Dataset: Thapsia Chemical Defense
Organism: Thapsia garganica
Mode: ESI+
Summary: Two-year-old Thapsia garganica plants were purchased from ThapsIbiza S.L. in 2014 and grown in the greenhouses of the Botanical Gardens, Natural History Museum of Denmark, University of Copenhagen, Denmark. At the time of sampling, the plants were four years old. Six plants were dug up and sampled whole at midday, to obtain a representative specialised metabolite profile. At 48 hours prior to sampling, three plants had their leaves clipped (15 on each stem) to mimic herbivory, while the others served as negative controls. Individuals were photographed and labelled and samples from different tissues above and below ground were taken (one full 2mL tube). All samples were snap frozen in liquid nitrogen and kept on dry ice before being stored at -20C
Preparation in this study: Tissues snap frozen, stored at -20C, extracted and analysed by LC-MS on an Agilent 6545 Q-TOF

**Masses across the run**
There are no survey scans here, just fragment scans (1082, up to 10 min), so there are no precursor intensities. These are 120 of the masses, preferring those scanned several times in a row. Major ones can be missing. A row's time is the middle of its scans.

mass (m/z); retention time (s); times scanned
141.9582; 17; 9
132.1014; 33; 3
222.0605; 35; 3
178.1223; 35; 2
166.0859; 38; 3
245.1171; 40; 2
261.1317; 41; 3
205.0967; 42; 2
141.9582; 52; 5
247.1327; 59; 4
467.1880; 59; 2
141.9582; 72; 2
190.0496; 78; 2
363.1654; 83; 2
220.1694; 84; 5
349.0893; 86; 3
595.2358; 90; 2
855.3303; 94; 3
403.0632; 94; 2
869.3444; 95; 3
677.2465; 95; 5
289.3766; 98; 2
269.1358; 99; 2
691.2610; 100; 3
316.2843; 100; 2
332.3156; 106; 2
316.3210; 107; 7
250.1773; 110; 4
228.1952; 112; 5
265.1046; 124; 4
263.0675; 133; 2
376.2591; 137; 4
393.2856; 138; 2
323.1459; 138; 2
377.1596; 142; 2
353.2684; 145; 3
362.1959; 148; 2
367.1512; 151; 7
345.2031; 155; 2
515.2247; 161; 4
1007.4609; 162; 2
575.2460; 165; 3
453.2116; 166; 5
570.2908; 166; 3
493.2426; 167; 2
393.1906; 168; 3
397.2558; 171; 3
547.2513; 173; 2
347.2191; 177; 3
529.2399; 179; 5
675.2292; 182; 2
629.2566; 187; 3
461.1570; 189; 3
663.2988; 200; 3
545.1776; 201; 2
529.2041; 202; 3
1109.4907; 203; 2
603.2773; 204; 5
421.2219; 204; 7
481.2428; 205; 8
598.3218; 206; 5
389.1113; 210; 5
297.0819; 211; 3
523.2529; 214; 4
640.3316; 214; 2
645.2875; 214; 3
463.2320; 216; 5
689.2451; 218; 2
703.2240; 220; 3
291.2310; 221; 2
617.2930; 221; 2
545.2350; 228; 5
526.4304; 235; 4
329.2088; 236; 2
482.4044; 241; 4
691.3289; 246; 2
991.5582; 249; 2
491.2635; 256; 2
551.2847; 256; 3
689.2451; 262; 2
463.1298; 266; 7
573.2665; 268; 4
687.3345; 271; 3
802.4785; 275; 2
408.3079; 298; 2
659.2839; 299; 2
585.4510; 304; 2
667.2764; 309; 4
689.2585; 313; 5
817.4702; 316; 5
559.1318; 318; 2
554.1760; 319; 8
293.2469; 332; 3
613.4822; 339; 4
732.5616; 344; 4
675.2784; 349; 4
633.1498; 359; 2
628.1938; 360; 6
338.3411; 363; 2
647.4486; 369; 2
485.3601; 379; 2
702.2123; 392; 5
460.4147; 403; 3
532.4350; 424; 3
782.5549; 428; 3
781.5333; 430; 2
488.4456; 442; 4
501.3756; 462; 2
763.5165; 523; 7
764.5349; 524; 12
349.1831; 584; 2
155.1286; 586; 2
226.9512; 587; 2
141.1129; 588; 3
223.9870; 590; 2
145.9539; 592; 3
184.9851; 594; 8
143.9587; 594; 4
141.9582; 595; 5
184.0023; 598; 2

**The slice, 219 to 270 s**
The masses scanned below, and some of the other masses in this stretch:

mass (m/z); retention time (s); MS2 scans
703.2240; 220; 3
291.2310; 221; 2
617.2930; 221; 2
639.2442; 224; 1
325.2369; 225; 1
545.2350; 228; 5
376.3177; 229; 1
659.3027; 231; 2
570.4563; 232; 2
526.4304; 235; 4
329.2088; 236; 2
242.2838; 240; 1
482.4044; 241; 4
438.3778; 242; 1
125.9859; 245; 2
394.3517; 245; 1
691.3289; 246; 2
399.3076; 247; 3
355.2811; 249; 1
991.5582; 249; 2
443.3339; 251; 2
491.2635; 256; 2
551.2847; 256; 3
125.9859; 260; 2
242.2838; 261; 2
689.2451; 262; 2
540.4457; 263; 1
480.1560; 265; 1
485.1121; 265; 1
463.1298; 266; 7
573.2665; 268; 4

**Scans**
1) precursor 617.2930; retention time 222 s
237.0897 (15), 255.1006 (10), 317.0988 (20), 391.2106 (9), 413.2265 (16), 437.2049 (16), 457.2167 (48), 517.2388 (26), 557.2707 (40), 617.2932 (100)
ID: Assigned product ions: 457.2167 C24H34NaO7+, 413.2265 C23H34NaO5+, 255.1006 C16H15O3+. C31H46NaO11+; most likely C31H46O11 as [M+Na]+. No structure assigned. Estimated probability 0.94.
Possible structures for C31H46O11 [M+Na]+ (probability): CC=C(C)C(=O)OC1C(C)=C2C(C1OC(=O)CCCCC(C)CC)C(C)(OC(C)=O)CC(O)C1(O)C2OC(=O)C1(C)O (in silico) 0.06; CCC(C)CCCCC(=O)OC1C(O)C(C)=C2C1C(C)(OC(C)=O)CC(OC(=O)C=C(C)C)C1(O)C2OC(=O)C1(C)O (in silico) 0.05; other 0.89

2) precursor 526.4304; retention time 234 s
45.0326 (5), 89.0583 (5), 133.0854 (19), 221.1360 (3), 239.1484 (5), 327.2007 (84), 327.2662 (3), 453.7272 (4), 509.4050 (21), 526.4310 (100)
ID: Neutral losses: NH3 to 509.4050. Assigned ions: 509.4050 C27H57O8+, 327.2007 C14H31O8+, 239.1484 C10H23O6+. C27H60NO8+; most likely C27H56O8 as [M+NH4]+. No structure assigned. Estimated probability 0.89. Likely class: Organooxygen compounds.

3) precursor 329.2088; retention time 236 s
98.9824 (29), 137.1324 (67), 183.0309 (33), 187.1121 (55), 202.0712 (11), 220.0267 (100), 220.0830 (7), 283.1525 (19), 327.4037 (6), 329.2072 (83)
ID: Ion formula C19H30NaO3+; adduct and structure open. This ion alone may not settle the call.

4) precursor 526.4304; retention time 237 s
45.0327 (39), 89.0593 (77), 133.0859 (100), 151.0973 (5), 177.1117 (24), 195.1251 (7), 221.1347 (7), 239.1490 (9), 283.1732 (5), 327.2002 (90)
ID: Fragment formulas: 327.2002 C14H31O8+, 283.1732 C12H27O7+, 239.1490 C10H23O6+, 45.0327 C2H5O+. C27H60NO8+; most likely C27H56O8 as [M+NH4]+. No structure assigned. Estimated probability 0.85. Likely class: Organooxygen compounds.
Possible structures for C27H56O8 [M+NH4]+ (probability): CCCCCCCCCCCCCOCCOCCOCCOCCOCCOCCOCCO 0.26; CCCCCCCCCCCC(C)OCCOCCOCCOCCOCCOCCOCCO (in silico) 0.06; other 0.68

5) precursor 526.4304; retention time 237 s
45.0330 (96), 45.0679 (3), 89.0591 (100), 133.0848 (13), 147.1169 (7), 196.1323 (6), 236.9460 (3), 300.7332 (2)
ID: Fragment formulas: 196.1323 C11H18NO2+, 147.1169 C11H15+, 45.0330 C2H5O+. C27H60NO8+; most likely C27H56O8 as [M+NH4]+. No structure assigned. Estimated probability 0.71. Likely class: Organooxygen compounds.
Possible structures for C27H56O8 [M+NH4]+ (probability): CCCCCCCCCCCCCOCCOCCOCCOCCOCCOCCOCCO 0.12; other 0.88

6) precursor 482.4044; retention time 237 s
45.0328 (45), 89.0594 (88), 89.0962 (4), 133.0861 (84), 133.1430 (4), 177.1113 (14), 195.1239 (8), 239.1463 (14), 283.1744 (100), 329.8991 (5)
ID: Fragment formulas: 283.1744 C12H27O7+, 45.0328 C2H5O+. C25H56NO7+; most likely C25H52O7 as [M+NH4]+. No structure assigned. Estimated probability 0.85. Likely class: Organooxygen compounds.
Possible structures for C25H52O7 [M+NH4]+ (probability): CCCCCCCCCCCCCOCCOCCOCCOCCOCCOCCO 0.12; CCCCCCCCCCCC(C)OCCOCCOCCOCCOCCOCCO (in silico) 0.07; other 0.81

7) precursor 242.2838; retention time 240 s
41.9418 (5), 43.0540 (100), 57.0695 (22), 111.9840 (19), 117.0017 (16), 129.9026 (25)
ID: Ion formula C16H36N+; adduct and structure open. Estimated probability 0.98. Likely class: Organonitrogen compounds. A better scan would help confirm this.

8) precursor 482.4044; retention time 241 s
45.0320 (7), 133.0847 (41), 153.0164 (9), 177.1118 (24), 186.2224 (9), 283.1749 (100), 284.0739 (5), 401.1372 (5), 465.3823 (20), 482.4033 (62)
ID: C25H56NO7+; most likely C25H52O7 as [M+NH4]+. No structure assigned. Estimated probability 0.87. Likely class: Organooxygen compounds. A better scan would help confirm this.
Possible structures for C25H52O7 [M+NH4]+ (probability): CCCCCCCCCCCCCOCCOCCOCCOCCOCCOCCO 0.25; CCCCCCCCCCCC(C)OCCOCCOCCOCCOCCOCCO (in silico) 0.05; other 0.70

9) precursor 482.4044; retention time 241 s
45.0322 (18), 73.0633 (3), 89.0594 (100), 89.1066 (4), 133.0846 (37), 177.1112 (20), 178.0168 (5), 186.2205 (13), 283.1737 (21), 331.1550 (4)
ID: Assigned product ions: 283.1737 C12H27O7+, 186.2205 C12H28N+, 45.0322 C2H5O+. C25H56NO7+; most likely C25H52O7 as [M+NH4]+. No structure assigned. Estimated probability 0.90. Likely class: Organooxygen compounds.
Possible structures for C25H52O7 [M+NH4]+ (probability): CCCCCCCCCCCCCOCCOCCOCCOCCOCCOCCO 0.28; CCCCCCCCCCCC(C)OCCOCCOCCOCCOCCOCCO (in silico) 0.06; other 0.66

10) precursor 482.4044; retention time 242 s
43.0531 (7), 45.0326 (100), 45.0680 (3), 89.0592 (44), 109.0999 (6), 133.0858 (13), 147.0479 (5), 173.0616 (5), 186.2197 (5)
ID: Peaks explained: 109.0999 C8H13+, 45.0326 C2H5O+, 43.0531 C3H7+. Ion formula probably C25H56NO7+. Estimated probability 0.64.
Possible structures for C25H52O7 [M+NH4]+ (probability): CCCCCCCCCCCCCOCCOCCOCCOCCOCCOCCO 0.30; other 0.70

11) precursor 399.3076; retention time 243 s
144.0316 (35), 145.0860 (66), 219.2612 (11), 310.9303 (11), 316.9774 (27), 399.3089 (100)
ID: Ion formula C21H44NaO5+; adduct and structure open. This ion alone may not settle the call.

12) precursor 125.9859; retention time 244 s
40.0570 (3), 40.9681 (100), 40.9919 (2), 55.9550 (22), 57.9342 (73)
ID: Likely inorganic or metal-containing ion. A better scan would help confirm this. Estimated probability 0.67.

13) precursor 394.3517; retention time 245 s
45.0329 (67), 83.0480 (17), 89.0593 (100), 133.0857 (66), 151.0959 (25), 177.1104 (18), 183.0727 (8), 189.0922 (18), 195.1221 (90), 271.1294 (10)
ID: C21H48NO5+; most likely C21H44O5 as [M+NH4]+. No structure assigned. Estimated probability 0.91. Likely class: Organooxygen compounds. A better scan would help confirm this.
Possible structures for C21H44O5 [M+NH4]+ (probability): 2-[2-[2-(2-tridecoxyethoxy)ethoxy]ethoxy]ethanol, CCCCCCCCCCCCCOCCOCCOCCOCCO 0.12; 2-[2-[2-(2-tridecan-7-yloxyethoxy)ethoxy]ethoxy]ethanol, CCCCCCC(CCCCCC)OCCOCCOCCOCCO 0.06; CCCCCCCCCCCC(C)OCCOCCOCCOCCO (in silico) 0.04; other 0.78

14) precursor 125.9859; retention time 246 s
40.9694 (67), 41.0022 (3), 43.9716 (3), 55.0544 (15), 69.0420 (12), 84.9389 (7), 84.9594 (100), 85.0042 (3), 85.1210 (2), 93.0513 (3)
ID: Likely inorganic or metal-containing ion. Estimated probability 0.80.

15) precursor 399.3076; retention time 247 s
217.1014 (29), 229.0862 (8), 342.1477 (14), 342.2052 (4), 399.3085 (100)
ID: Ion formula probably C21H44NaO5+. This ion alone may not settle the call.

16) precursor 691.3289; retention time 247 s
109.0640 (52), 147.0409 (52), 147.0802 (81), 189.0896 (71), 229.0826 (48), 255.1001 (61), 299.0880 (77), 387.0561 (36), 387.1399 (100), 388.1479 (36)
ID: Unassigned.

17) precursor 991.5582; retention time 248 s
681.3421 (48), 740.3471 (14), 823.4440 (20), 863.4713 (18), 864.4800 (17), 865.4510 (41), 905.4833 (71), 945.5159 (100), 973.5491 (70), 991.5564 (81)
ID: Neutral losses: H2O to 973.5491, C2H6O to 945.5159.

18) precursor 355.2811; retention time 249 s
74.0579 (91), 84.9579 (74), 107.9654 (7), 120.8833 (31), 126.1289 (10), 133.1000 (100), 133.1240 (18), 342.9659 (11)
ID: Ion formula probably C21H39O4+. A better scan would help confirm this.

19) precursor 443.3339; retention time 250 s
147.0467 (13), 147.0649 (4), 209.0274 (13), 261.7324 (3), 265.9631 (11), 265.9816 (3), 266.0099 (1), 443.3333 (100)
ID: Ion formula probably C23H48NaO6+. This ion alone may not settle the call.

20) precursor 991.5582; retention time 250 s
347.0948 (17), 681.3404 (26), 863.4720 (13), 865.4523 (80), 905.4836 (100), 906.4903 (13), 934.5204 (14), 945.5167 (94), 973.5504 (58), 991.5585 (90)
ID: Neutral losses: H2O to 973.5504, C2H6O to 945.5167.

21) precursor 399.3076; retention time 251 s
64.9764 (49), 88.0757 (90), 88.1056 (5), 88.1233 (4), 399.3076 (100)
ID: Ion formula probably C21H44NaO5+. This ion alone may not settle the call. Much of the strong signal is not assigned to this ion.

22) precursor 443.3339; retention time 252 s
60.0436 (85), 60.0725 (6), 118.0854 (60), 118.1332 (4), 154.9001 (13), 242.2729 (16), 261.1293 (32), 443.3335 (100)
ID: Ion formula probably C23H48NaO6+. This ion alone may not settle the call. Much of the strong signal is not assigned to this ion.

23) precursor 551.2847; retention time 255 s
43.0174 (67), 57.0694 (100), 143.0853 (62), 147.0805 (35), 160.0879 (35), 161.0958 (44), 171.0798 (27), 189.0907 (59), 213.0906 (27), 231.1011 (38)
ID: Ion formula probably C29H43O10+. Estimated probability 0.81.

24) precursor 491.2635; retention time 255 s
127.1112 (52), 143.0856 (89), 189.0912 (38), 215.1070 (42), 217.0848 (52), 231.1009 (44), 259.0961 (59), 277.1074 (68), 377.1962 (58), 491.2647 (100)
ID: C27H39O8+; most likely C27H38O8 as [M+H]+. No structure assigned. Estimated probability 0.76.

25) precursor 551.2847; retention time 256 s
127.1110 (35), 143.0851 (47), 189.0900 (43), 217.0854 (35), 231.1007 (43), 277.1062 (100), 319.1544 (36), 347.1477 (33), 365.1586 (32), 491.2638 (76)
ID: Neutral losses: C2H4O2 to 491.2638. Assigned ions: 491.2638 C27H39O8+, 277.1062 C15H17O5+, 143.0851 C11H11+. Ion formula probably C29H43O10+. Estimated probability 0.78.

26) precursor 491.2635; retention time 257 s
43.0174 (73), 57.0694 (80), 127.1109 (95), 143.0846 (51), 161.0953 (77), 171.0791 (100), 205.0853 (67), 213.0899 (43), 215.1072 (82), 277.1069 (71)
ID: C27H39O8+; most likely C27H38O8 as [M+H]+. No structure assigned. A better scan would help confirm this. Estimated probability 0.76.

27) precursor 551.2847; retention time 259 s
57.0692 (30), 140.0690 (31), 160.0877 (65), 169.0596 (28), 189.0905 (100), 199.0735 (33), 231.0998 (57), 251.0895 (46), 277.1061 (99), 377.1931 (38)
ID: Fragment formulas: 277.1061 C15H17O5+, 231.0998 C14H15O3+, 189.0905 C12H13O2+. C29H43O10+; most likely C29H42O10 as [M+H]+. No structure assigned. Estimated probability 0.76.
Possible structures for C29H44O11 [M+H-H2O]+ (probability): CCCCCCCC(=O)OC1C(O)C(C)=C2C1C(C)(OC(C)=O)CC(OC(=O)CCC)C1(O)C2OC(=O)C1(C)O 0.11; other 0.89

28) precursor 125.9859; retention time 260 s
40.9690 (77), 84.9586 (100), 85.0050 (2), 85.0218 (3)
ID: Likely inorganic or metal-containing ion. Estimated probability 0.80.

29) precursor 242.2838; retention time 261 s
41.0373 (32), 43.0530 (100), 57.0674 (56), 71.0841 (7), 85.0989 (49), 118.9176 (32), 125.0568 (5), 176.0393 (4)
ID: Ion formula C16H36N+; adduct and structure open. A better scan would help confirm this. Much of the strong signal is not assigned to this ion.

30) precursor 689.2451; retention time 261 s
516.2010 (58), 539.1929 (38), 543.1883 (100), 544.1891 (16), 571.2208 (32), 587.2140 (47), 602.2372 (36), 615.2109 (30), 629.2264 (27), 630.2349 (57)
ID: Neutral losses: C6H10O4 to 543.1883. Candidate ion formulas, none certain: C38H38N2NaO9+ 0.09.

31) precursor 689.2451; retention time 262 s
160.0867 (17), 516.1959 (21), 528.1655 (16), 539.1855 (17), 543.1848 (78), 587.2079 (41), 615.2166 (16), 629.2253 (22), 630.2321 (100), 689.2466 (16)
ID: Neutral losses: C2H4O2 to 629.2253, C6H10O4 to 543.1848.

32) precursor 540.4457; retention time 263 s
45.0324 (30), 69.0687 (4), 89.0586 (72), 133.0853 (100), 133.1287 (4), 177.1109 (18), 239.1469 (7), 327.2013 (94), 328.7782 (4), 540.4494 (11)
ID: Peaks explained: 327.2013 C14H31O8+, 45.0324 C2H5O+. [M+NH4]+ of C28H58O8; a weak lead is CCCCCCCCCCCCCCOCCOCCOCCOCCOCCOCCOCCO or something close to it. Estimated probability 0.58.

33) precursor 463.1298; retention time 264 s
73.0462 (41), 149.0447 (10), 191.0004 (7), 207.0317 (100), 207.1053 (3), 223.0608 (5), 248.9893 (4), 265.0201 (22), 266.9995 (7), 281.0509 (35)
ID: Likely siloxane background ion. Estimated probability 0.95.

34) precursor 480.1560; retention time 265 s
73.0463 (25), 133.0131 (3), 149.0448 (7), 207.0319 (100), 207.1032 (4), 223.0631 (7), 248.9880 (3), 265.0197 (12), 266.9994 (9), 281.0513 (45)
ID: Likely siloxane background ion. Estimated probability 0.95.

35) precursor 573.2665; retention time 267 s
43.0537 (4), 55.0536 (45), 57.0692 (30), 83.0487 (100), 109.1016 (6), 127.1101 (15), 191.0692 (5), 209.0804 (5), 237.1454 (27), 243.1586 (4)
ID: Likely Neohelmanthicin B, CC=C(C)C(=O)OC(c1cc(OC)c2c(c1)OCO2)C(C)OC(=O)C(C)(O)C(C)OC(=O)CCCCCCC (C29H42O10, [M+Na]+). Estimated probability 0.77.
Possible structures for C29H42O10 [M+Na]+ (probability): Neohelmanthicin B, CC=C(C)C(=O)OC(c1cc(OC)c2c(c1)OCO2)C(C)OC(=O)C(C)(O)C(C)OC(=O)CCCCCCC 0.77; other 0.23

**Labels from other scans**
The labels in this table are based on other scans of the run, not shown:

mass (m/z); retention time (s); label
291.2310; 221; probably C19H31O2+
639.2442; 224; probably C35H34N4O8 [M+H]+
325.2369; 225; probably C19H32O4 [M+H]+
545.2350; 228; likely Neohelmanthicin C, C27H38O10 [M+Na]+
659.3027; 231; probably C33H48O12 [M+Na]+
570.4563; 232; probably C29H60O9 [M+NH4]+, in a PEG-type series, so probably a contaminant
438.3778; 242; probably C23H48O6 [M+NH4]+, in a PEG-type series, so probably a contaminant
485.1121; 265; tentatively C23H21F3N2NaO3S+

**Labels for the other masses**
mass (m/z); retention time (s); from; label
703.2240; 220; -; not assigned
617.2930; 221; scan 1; probably C31H46O11 [M+Na]+
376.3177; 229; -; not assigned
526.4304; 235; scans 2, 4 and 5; probably C27H56O8 [M+NH4]+, in a PEG-type series, so probably a contaminant
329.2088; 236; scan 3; probably C19H30NaO3+
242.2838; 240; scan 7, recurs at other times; probably C16H36N+ (perhaps background, or a peak's tail)
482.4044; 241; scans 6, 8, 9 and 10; probably C25H52O7 [M+NH4]+, in a PEG-type series, so probably a contaminant
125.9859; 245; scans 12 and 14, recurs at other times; probably an inorganic or metal-containing ion (perhaps background, or a peak's tail)
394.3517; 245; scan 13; probably C21H44O5 [M+NH4]+, in a PEG-type series, so probably a contaminant
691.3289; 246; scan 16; not assigned
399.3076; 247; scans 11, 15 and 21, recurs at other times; probably C21H44NaO5+ (perhaps background, or a peak's tail)
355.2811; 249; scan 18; tentatively C21H39O4+
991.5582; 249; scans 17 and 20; not assigned
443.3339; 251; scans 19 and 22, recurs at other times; tentatively C23H48NaO6+ (perhaps background, or a peak's tail)
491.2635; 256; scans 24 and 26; probably C27H38O8 [M+H]+
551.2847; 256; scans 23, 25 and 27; probably C29H42O10 [M+H]+
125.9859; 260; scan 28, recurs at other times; probably an inorganic or metal-containing ion (perhaps background, or a peak's tail)
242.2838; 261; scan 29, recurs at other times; probably C16H36N+ (the spectrum may be mixed) (perhaps background, or a peak's tail)
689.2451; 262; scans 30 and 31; not assigned
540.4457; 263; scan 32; tentatively CCCCCCCCCCCCCCOCCOCCOCCOCCOCCOCCOCCO or an isomer, C28H58O8 [M+NH4]+, usually a lab contaminant
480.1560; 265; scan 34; probably a siloxane background ion
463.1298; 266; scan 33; probably a siloxane background ion
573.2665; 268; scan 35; likely Neohelmanthicin B, C29H42O10 [M+Na]+